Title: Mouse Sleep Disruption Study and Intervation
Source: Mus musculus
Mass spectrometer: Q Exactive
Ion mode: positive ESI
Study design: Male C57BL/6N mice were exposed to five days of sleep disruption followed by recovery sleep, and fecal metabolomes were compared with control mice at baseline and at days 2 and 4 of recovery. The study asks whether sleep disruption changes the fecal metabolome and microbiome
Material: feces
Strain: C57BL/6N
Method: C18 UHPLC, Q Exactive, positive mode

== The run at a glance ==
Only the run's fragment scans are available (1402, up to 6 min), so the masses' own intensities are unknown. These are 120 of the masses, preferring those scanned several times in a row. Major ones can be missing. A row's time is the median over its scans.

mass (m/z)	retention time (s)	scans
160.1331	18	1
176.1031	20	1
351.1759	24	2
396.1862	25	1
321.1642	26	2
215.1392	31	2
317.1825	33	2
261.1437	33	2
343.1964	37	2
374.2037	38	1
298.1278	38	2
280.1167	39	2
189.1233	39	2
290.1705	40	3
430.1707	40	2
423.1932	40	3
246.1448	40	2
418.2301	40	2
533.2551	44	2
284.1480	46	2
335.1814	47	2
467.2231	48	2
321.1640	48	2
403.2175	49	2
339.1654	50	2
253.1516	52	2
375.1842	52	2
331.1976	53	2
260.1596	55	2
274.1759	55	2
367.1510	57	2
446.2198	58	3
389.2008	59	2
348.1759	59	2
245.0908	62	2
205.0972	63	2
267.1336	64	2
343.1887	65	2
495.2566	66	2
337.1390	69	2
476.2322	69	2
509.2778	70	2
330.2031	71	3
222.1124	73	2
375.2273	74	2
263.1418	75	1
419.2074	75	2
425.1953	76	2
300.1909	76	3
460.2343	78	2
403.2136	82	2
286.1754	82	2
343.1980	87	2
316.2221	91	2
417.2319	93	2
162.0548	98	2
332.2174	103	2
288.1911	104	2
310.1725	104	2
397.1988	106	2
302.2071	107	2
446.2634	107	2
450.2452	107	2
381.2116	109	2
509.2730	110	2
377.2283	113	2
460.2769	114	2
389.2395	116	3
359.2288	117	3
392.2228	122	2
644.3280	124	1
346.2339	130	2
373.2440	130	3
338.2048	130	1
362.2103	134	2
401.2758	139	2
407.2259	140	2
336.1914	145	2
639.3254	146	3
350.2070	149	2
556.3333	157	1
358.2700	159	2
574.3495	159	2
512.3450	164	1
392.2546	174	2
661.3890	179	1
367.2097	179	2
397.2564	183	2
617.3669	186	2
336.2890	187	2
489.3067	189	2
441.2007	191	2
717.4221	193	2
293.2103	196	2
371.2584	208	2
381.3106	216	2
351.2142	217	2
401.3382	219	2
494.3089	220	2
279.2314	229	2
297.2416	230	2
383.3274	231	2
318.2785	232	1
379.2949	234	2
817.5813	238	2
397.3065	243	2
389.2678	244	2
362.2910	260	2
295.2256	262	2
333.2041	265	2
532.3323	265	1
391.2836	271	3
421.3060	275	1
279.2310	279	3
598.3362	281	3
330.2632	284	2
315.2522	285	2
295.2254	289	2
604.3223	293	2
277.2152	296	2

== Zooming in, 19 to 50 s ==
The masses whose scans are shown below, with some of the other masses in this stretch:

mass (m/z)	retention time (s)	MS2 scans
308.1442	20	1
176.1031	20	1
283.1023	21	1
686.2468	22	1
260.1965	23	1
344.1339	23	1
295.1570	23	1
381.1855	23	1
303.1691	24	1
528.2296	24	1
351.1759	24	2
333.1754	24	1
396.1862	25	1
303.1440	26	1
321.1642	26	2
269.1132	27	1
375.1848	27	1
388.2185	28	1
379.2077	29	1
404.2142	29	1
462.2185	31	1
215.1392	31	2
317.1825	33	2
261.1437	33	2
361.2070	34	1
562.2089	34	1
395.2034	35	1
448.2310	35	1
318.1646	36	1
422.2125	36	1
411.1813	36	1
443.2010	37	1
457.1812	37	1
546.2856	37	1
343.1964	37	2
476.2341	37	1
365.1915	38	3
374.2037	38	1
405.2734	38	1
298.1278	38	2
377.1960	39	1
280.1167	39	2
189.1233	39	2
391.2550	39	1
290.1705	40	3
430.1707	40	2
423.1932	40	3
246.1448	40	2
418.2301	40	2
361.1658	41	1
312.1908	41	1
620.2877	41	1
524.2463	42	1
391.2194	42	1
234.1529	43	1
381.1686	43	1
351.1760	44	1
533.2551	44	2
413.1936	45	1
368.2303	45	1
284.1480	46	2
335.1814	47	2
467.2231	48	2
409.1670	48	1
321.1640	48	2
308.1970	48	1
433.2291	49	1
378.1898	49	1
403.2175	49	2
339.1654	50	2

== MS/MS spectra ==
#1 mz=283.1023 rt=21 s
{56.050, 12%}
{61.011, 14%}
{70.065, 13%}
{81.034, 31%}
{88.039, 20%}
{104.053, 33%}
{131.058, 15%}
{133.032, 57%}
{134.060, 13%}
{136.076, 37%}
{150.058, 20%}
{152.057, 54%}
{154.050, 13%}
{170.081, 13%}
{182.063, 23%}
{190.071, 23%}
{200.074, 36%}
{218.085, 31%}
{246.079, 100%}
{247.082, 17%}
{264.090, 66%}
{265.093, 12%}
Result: By mass alone: 88.039 C3H6NO2+, 70.065 C4H8N+, 56.050 C3H6N+.

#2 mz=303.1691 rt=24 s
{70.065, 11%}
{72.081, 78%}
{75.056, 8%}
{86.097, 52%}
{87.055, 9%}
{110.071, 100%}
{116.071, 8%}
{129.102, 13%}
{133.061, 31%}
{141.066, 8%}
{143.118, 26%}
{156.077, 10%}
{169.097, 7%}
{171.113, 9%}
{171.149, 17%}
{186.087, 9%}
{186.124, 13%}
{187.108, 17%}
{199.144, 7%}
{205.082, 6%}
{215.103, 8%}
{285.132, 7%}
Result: By mass alone: 116.071 C5H10NO2+, 87.055 C3H7N2O+, 86.097 C5H12N+, 72.081 C4H10N+, 70.065 C4H8N+. Commonly read as 86.097 (leucine or isoleucine immonium), though other structures fit.

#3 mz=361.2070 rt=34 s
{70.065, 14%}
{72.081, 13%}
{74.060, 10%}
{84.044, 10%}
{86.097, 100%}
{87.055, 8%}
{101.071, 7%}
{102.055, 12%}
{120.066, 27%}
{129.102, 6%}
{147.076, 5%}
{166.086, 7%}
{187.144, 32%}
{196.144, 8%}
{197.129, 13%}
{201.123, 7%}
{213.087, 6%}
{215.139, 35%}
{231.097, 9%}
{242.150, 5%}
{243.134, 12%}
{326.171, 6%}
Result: Tentatively Leu-Gln-Thr, CC(C)CC(N)C(=O)NC(CCC(N)=O)C(=O)NC(C(=O)O)C(C)O or a related isomer (C15H28N4O6, [M+H]+).
Ranked candidates for C15H28N4O6 [M+H]+: Leu-Gln-Thr, CC(C)CC(N)C(=O)NC(CCC(N)=O)C(=O)NC(C(=O)O)C(C)O 0.33 | Leu-Thr-Gln, CC(C)CC(N)C(=O)NC(C(=O)NC(CCC(N)=O)C(=O)O)C(C)O 0.05 | Ile-Gln-Thr, CCC(C)C(N)C(=O)NC(CCC(N)=O)C(=O)NC(C(=O)O)C(C)O 0.05 | something else 0.57

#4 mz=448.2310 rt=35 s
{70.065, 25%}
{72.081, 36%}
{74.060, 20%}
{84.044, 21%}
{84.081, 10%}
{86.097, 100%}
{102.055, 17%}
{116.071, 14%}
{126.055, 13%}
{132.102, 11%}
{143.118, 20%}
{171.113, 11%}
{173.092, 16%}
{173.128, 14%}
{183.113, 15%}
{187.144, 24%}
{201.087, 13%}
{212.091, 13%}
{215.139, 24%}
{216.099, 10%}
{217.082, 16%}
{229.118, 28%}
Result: By mass alone: 86.097 C5H12N+, 84.044 C4H6NO+, 74.060 C3H8NO+, 72.081 C4H10N+, 70.065 C4H8N+. Commonly read as 86.097 (leucine or isoleucine immonium), 84.044 (glutamate or glutamine fragment), 70.065 (proline immonium), though other structures fit.

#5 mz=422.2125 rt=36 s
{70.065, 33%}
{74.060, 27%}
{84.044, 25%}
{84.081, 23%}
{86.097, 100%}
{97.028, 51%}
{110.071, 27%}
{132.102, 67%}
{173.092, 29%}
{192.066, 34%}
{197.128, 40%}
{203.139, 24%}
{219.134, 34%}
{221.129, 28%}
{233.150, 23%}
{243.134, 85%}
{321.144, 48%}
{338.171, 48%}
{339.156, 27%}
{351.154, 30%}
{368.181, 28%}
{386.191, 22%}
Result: Losses from the precursor: 2 H2O to 386.191, 3 H2O to 368.181, C8H13NO5 to 219.134. By mass alone: 86.097 C5H12N+, 84.081 C5H10N+, 84.044 C4H6NO+, 74.060 C3H8NO+, 70.065 C4H8N+. Commonly read as 86.097 (leucine or isoleucine immonium), 84.081 (lysine or pipecolate immonium), 84.044 (glutamate or glutamine fragment), though other structures fit. Candidate ion formulas, none certain: C17H32N3O9+, score 0.32.

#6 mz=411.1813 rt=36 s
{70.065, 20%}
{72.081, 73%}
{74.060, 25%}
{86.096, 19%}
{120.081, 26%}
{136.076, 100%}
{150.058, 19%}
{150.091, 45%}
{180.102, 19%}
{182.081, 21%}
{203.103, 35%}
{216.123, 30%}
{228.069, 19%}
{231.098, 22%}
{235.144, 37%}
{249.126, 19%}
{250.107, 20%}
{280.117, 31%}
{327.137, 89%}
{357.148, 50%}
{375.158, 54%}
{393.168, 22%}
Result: By mass alone: 86.096 C5H12N+, 74.060 C3H8NO+, 72.081 C4H10N+, 70.065 C4H8N+. Commonly read as 86.096 (leucine or isoleucine immonium), 70.065 (proline immonium), though other structures fit.

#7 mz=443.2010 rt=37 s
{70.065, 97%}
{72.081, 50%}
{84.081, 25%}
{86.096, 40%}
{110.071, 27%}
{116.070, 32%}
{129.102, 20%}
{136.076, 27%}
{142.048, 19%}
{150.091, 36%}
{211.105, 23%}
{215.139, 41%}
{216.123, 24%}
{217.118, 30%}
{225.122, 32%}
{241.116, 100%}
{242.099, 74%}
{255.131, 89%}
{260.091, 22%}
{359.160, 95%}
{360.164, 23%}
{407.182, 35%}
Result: Losses from the precursor: 2 H2O to 407.182. By mass alone: 116.070 C5H10NO2+, 86.096 C5H12N+, 84.081 C5H10N+, 72.081 C4H10N+, 70.065 C4H8N+. Commonly read as 86.096 (leucine or isoleucine immonium), 84.081 (lysine or pipecolate immonium), 70.065 (proline immonium), though other structures fit. Candidate ion formulas, none certain: C20H31N2O9+, score 0.17.

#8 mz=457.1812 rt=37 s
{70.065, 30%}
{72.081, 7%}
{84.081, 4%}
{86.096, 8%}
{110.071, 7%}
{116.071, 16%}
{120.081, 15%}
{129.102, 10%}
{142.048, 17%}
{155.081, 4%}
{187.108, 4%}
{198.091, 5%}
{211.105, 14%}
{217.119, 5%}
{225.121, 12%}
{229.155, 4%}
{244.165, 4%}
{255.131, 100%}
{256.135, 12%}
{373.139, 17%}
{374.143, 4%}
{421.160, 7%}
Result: By mass alone: 116.071 C5H10NO2+, 86.096 C5H12N+, 72.081 C4H10N+, 70.065 C4H8N+. Commonly read as 70.065 (proline immonium), though other structures fit.

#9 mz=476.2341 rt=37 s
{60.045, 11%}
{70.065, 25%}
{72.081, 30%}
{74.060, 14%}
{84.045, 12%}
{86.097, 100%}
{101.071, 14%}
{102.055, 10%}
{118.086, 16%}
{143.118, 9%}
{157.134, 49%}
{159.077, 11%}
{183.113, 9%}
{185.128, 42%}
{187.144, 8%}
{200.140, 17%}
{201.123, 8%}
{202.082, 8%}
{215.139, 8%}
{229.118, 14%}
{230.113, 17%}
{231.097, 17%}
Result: Tentative composition C19H34N5O9+. A better scan would help confirm this.

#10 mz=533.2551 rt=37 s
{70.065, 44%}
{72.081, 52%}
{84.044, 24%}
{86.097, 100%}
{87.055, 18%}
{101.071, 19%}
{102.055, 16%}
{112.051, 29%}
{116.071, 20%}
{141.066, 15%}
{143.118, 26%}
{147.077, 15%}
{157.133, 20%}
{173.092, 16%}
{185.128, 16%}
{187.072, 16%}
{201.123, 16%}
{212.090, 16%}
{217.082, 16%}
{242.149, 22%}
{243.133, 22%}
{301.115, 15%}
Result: By mass alone: 116.071 C5H10NO2+, 86.097 C5H12N+, 84.044 C4H6NO+, 72.081 C4H10N+, 70.065 C4H8N+. Commonly read as 86.097 (leucine or isoleucine immonium), 84.044 (glutamate or glutamine fragment), 70.065 (proline immonium), though other structures fit.

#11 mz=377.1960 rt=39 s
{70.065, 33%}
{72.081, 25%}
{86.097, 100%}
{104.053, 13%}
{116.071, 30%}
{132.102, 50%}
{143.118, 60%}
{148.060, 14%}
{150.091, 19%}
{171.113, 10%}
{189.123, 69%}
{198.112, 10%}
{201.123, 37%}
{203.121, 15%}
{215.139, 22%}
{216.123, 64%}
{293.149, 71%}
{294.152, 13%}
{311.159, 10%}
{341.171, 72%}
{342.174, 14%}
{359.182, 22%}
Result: By mass alone: 116.071 C5H10NO2+, 86.097 C5H12N+, 72.081 C4H10N+, 70.065 C4H8N+. Commonly read as 86.097 (leucine or isoleucine immonium), 70.065 (proline immonium), though other structures fit.

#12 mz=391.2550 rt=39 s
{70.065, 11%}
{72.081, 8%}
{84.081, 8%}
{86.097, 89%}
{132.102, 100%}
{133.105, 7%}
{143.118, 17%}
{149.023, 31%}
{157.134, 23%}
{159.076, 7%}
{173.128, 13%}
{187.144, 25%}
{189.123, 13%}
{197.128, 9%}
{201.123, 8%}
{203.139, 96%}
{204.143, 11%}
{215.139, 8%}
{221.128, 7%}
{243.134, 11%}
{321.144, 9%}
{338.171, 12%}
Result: By mass alone: 86.097 C5H12N+, 84.081 C5H10N+, 72.081 C4H10N+, 70.065 C4H8N+. Commonly read as 86.097 (leucine or isoleucine immonium), though other structures fit. Candidate ion formulas, none certain: C17H35N4O6+, score 0.14.

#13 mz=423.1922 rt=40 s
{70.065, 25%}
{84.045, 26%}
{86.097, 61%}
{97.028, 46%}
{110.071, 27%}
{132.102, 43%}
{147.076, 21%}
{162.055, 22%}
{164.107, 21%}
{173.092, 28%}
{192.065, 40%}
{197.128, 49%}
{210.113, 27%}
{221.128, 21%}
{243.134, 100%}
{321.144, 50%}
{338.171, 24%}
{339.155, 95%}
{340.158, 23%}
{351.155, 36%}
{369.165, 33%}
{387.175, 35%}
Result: By mass alone: 147.076 C5H11N2O3+, 86.097 C5H12N+, 84.045 C4H6NO+, 70.065 C4H8N+. Commonly read as 86.097 (leucine or isoleucine immonium), 84.045 (glutamate or glutamine fragment), 70.065 (proline immonium), though other structures fit. Candidate ion formulas, none certain: C21H31N2O5S+, score 0.22.

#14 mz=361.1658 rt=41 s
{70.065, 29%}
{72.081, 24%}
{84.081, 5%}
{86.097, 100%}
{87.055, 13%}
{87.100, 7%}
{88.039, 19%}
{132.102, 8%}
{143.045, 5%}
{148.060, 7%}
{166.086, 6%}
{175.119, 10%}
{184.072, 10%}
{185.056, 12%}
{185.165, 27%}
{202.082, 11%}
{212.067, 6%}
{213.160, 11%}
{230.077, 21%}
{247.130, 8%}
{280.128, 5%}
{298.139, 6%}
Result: By mass alone: 88.039 C3H6NO2+, 87.055 C3H7N2O+, 86.097 C5H12N+, 72.081 C4H10N+, 70.065 C4H8N+. Commonly read as 70.065 (proline immonium), though other structures fit.

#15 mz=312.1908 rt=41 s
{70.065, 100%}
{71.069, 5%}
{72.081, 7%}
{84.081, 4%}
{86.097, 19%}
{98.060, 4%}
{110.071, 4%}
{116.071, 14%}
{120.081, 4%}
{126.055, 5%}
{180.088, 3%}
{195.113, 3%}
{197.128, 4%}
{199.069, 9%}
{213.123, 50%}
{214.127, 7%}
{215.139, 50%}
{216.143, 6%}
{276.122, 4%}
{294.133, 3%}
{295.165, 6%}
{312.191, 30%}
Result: Tentatively Val-pro-pro, CC(C)C(N)C(=O)N1CCCC1C(=O)N1CCCC1C(=O)O or a related isomer (C15H25N3O4, [M+H]+). A better scan would help confirm this.

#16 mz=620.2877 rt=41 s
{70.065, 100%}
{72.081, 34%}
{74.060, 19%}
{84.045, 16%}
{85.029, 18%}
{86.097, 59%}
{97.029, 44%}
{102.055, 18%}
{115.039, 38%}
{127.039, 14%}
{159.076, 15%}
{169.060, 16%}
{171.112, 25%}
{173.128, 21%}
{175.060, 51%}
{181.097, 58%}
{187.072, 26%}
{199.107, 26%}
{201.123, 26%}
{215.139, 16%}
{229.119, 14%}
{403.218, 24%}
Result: By mass alone: 115.039 C5H7O3+, 86.097 C5H12N+, 74.060 C3H8NO+, 72.081 C4H10N+, 70.065 C4H8N+. Commonly read as 86.097 (leucine or isoleucine immonium), 70.065 (proline immonium), though other structures fit.

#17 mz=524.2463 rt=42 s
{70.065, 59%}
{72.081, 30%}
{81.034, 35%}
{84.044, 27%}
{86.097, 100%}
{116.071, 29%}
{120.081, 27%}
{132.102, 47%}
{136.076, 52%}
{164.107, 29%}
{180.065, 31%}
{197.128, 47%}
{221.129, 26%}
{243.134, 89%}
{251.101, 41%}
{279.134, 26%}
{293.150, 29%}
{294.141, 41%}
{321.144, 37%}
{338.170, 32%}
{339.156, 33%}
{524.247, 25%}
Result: By mass alone: 164.107 C10H14NO+, 116.071 C5H10NO2+, 86.097 C5H12N+, 72.081 C4H10N+, 70.065 C4H8N+. Commonly read as 86.097 (leucine or isoleucine immonium), 70.065 (proline immonium), though other structures fit.

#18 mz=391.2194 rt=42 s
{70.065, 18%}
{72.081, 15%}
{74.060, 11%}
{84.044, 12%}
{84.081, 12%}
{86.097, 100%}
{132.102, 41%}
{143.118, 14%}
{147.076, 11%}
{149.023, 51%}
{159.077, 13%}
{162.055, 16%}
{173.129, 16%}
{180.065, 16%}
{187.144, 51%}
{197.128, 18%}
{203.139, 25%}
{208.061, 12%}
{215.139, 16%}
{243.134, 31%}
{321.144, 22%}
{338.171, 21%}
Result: By mass alone: 86.097 C5H12N+, 84.081 C5H10N+, 84.044 C4H6NO+, 72.081 C4H10N+, 70.065 C4H8N+. Commonly read as 86.097 (leucine or isoleucine immonium), 70.065 (proline immonium), though other structures fit. Candidate ion formulas, none certain: C21H31N2O5+, score 0.16.

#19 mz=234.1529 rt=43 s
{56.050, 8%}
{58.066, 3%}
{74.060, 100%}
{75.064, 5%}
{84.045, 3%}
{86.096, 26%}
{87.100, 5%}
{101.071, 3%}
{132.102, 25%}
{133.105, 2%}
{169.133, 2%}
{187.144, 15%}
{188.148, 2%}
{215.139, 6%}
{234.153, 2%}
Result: Tentatively Ile-Thr, CCC(C)C(N)C(=O)NC(C(=O)O)C(C)O or a related isomer (C10H20N2O4, [M+H]+). Likely class: Carboxylic acids and derivatives. The selected precursor is its M+1 isotope peak.

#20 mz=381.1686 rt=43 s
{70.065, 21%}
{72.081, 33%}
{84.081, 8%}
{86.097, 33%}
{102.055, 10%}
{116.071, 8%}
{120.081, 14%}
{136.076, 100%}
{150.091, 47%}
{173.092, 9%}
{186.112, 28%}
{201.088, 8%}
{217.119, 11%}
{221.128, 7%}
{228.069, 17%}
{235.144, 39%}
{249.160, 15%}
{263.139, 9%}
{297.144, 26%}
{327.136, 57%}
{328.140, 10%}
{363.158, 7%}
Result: Losses from the precursor: 3 H2O to 327.136. By mass alone: 116.071 C5H10NO2+, 102.055 C4H8NO2+, 86.097 C5H12N+, 72.081 C4H10N+, 70.065 C4H8N+. Commonly read as 86.097 (leucine or isoleucine immonium), 70.065 (proline immonium), though other structures fit. Candidate ion formulas, none certain: C15H29N2O7S+, score 0.24.

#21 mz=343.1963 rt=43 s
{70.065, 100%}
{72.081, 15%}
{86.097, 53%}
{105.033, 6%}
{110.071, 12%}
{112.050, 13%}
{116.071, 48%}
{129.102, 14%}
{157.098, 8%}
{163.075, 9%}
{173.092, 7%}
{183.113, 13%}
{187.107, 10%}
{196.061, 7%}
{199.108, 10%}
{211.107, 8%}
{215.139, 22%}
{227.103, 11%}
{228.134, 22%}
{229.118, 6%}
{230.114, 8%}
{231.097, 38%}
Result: Appears at about the same time as scan 3, and the two masses fit one molecule, C15H28N4O6, as [M+H]+ there and [M+H-H2O]+ here. From this scan alone: Tentatively Leu-Asn-Pro, CC(C)CC(N)C(=O)NC(CC(N)=O)C(=O)N1CCCC1C(=O)O or a related isomer (C15H26N4O5, [M+H]+).
Ranked candidates for C15H26N4O5 [M+H]+: Leu-Asn-Pro, CC(C)CC(N)C(=O)NC(CC(N)=O)C(=O)N1CCCC1C(=O)O 0.12 | Ile-Asn-Pro, CCC(C)C(N)C(=O)NC(CC(N)=O)C(=O)N1CCCC1C(=O)O 0.06 | something else 0.82

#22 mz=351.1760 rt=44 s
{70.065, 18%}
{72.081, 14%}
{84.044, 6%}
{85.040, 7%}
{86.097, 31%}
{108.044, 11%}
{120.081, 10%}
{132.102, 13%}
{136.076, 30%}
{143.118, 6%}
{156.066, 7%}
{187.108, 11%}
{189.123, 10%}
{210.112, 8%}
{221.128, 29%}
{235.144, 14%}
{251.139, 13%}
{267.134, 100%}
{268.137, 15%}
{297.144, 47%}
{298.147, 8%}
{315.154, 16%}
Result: Losses from the precursor: 2 H2O to 315.154, 3 H2O to 297.144, C6H10O5 to 189.123. Ion C14H27N2O8+, likely [M+H]+ of C14H26N2O8; structure open.
Ranked candidates for C14H26N2O8 [M+H]+: CC(C)CC(NC(=O)CNCC(=O)C(O)C(O)C(O)CO)C(=O)O (in silico) 0.10 | CCC(C)C(NC(=O)CNCC(=O)C(O)C(O)C(O)CO)C(=O)O (in silico) 0.03 | something else 0.87

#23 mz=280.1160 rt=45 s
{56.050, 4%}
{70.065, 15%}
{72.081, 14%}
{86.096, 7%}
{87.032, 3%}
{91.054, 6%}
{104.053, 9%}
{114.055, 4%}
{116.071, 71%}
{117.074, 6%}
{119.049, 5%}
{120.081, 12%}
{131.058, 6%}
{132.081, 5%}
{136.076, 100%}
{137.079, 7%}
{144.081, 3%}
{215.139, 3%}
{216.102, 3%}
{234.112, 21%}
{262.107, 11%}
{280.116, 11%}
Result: Losses from the precursor: H2O to 262.107. Tentative composition C14H18NO5+. A better scan would help confirm this.

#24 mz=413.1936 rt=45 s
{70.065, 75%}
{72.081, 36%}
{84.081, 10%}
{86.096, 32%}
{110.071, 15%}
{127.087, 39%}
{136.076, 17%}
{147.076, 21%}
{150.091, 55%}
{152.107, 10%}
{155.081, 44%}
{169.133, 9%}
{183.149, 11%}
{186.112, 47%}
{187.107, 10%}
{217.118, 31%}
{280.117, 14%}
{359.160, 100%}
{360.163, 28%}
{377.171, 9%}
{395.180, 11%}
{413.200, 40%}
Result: By mass alone: 147.076 C5H11N2O3+, 86.096 C5H12N+, 84.081 C5H10N+, 72.081 C4H10N+, 70.065 C4H8N+. Commonly read as 86.096 (leucine or isoleucine immonium), 70.065 (proline immonium), though other structures fit. Candidate ion formulas, none certain: C19H29N2O8+, score 0.17.

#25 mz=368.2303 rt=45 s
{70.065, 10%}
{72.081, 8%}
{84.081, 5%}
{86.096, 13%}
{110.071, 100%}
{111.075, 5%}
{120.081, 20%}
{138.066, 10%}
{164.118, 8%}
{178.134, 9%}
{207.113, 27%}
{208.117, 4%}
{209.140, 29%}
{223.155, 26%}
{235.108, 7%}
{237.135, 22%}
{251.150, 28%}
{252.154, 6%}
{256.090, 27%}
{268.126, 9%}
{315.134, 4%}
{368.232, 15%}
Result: Ion C17H30N5O4+, likely [M+H]+ of C17H29N5O4; structure open. A better scan would help confirm this.
Ranked candidates for C17H29N5O4 [M+H]+: CCC(C)C(NC(=O)C(NC(=O)C(N)Cc1cnc[nH]1)C(C)C)C(=O)O 0.12 | CC(C)CC(NC(=O)C(NC(=O)C(N)Cc1cnc[nH]1)C(C)C)C(=O)O 0.04 | something else 0.84

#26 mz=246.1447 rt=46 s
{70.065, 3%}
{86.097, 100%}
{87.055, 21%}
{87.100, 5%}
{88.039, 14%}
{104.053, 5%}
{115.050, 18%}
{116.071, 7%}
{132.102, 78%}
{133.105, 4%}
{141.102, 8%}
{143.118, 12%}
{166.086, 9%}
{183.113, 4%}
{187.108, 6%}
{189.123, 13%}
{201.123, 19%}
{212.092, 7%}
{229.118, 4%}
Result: Losses from the precursor: CH3NO to 201.123. Ion C10H20N3O4+, likely [M+H]+ of C10H19N3O4; structure open. Likely class: Carboxylic acids and derivatives.
Ranked candidates for C10H19N3O4 [M+H]+: Asn-Leu, CC(C)CC(NC(=O)C(N)CC(N)=O)C(=O)O 0.12 | Asparaginyl-Isoleucine, CCC(C)C(NC(=O)C(N)CC(N)=O)C(=O)O 0.04 | something else 0.84

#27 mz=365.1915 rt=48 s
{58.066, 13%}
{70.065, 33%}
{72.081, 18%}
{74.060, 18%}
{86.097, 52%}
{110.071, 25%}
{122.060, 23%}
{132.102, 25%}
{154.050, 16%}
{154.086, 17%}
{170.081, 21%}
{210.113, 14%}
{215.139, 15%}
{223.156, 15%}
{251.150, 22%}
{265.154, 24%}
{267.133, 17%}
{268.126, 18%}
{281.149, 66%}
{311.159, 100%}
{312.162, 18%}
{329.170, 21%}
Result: Losses from the precursor: 2 H2O to 329.170, 3 H2O to 311.159. Ion C15H29N2O8+, likely [M+H]+ of C15H28N2O8; structure open.

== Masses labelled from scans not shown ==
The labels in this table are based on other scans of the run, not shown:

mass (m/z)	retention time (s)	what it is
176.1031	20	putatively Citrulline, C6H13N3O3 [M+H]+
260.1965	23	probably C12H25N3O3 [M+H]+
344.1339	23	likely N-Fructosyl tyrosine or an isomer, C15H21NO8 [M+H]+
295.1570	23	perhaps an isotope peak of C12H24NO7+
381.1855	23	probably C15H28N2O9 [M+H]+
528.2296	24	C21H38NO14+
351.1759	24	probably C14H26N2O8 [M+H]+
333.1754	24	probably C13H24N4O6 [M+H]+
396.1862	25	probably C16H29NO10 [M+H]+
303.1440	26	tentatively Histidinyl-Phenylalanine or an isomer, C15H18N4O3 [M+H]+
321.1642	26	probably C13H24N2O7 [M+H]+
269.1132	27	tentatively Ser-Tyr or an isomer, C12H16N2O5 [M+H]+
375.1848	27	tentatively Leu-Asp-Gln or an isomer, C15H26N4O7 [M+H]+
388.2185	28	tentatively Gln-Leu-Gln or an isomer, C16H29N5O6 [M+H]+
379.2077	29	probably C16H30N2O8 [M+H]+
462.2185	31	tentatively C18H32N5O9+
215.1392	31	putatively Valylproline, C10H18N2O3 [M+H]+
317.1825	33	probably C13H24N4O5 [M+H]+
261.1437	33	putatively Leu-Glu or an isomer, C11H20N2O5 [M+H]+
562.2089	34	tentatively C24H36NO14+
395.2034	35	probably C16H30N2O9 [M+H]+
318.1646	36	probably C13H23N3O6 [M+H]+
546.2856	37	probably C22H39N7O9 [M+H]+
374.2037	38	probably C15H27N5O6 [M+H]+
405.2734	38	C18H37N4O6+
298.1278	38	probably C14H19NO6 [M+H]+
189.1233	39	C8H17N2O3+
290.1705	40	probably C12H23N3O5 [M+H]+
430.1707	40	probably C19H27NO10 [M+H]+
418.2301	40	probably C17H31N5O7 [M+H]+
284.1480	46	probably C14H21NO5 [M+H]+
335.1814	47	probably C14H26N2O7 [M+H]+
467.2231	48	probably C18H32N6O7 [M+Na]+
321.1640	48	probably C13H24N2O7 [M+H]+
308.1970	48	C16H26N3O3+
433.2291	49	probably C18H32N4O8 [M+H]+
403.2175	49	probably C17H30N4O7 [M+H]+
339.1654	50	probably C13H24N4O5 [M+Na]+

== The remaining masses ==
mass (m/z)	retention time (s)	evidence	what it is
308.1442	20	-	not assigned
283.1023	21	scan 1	not assigned
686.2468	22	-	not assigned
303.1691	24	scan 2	not assigned
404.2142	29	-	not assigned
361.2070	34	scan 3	tentatively Leu-Gln-Thr or an isomer, C15H28N4O6 [M+H]+
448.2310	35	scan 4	not assigned
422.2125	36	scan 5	not assigned
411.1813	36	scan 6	not assigned
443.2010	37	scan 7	not assigned
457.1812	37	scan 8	not assigned
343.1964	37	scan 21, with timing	tentatively Leu-Asn-Pro or an isomer, C15H26N4O5 [M+H]+, though it may just be [M+H-H2O]+ of the molecule that gives 361.2070 (tentatively Leu-Gln-Thr or an isomer)
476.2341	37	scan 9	tentatively C19H34N5O9+
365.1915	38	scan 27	probably C15H28N2O8 [M+H]+
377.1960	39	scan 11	not assigned
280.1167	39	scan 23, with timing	probably [M+H-H2O]+ of the molecule that gives 298.1278 (C14H19NO6)
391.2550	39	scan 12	not assigned
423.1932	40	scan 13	not assigned
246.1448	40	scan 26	probably C10H19N3O4 [M+H]+
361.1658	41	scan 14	not assigned
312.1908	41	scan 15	tentatively Val-pro-pro or an isomer, C15H25N3O4 [M+H]+
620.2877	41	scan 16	not assigned
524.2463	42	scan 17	not assigned
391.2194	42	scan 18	not assigned
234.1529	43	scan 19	perhaps an isotope peak of C10H21N2O4+
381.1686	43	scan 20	not assigned
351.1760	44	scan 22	probably C14H26N2O8 [M+H]+
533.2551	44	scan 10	not assigned
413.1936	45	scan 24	not assigned
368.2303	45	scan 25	probably C17H29N5O4 [M+H]+
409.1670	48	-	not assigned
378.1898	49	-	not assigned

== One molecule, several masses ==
- At 38 s, 2 masses probably come from one molecule, C14H19NO6: 298.1278 [M+H]+ and 280.1167 [M+H-H2O]+.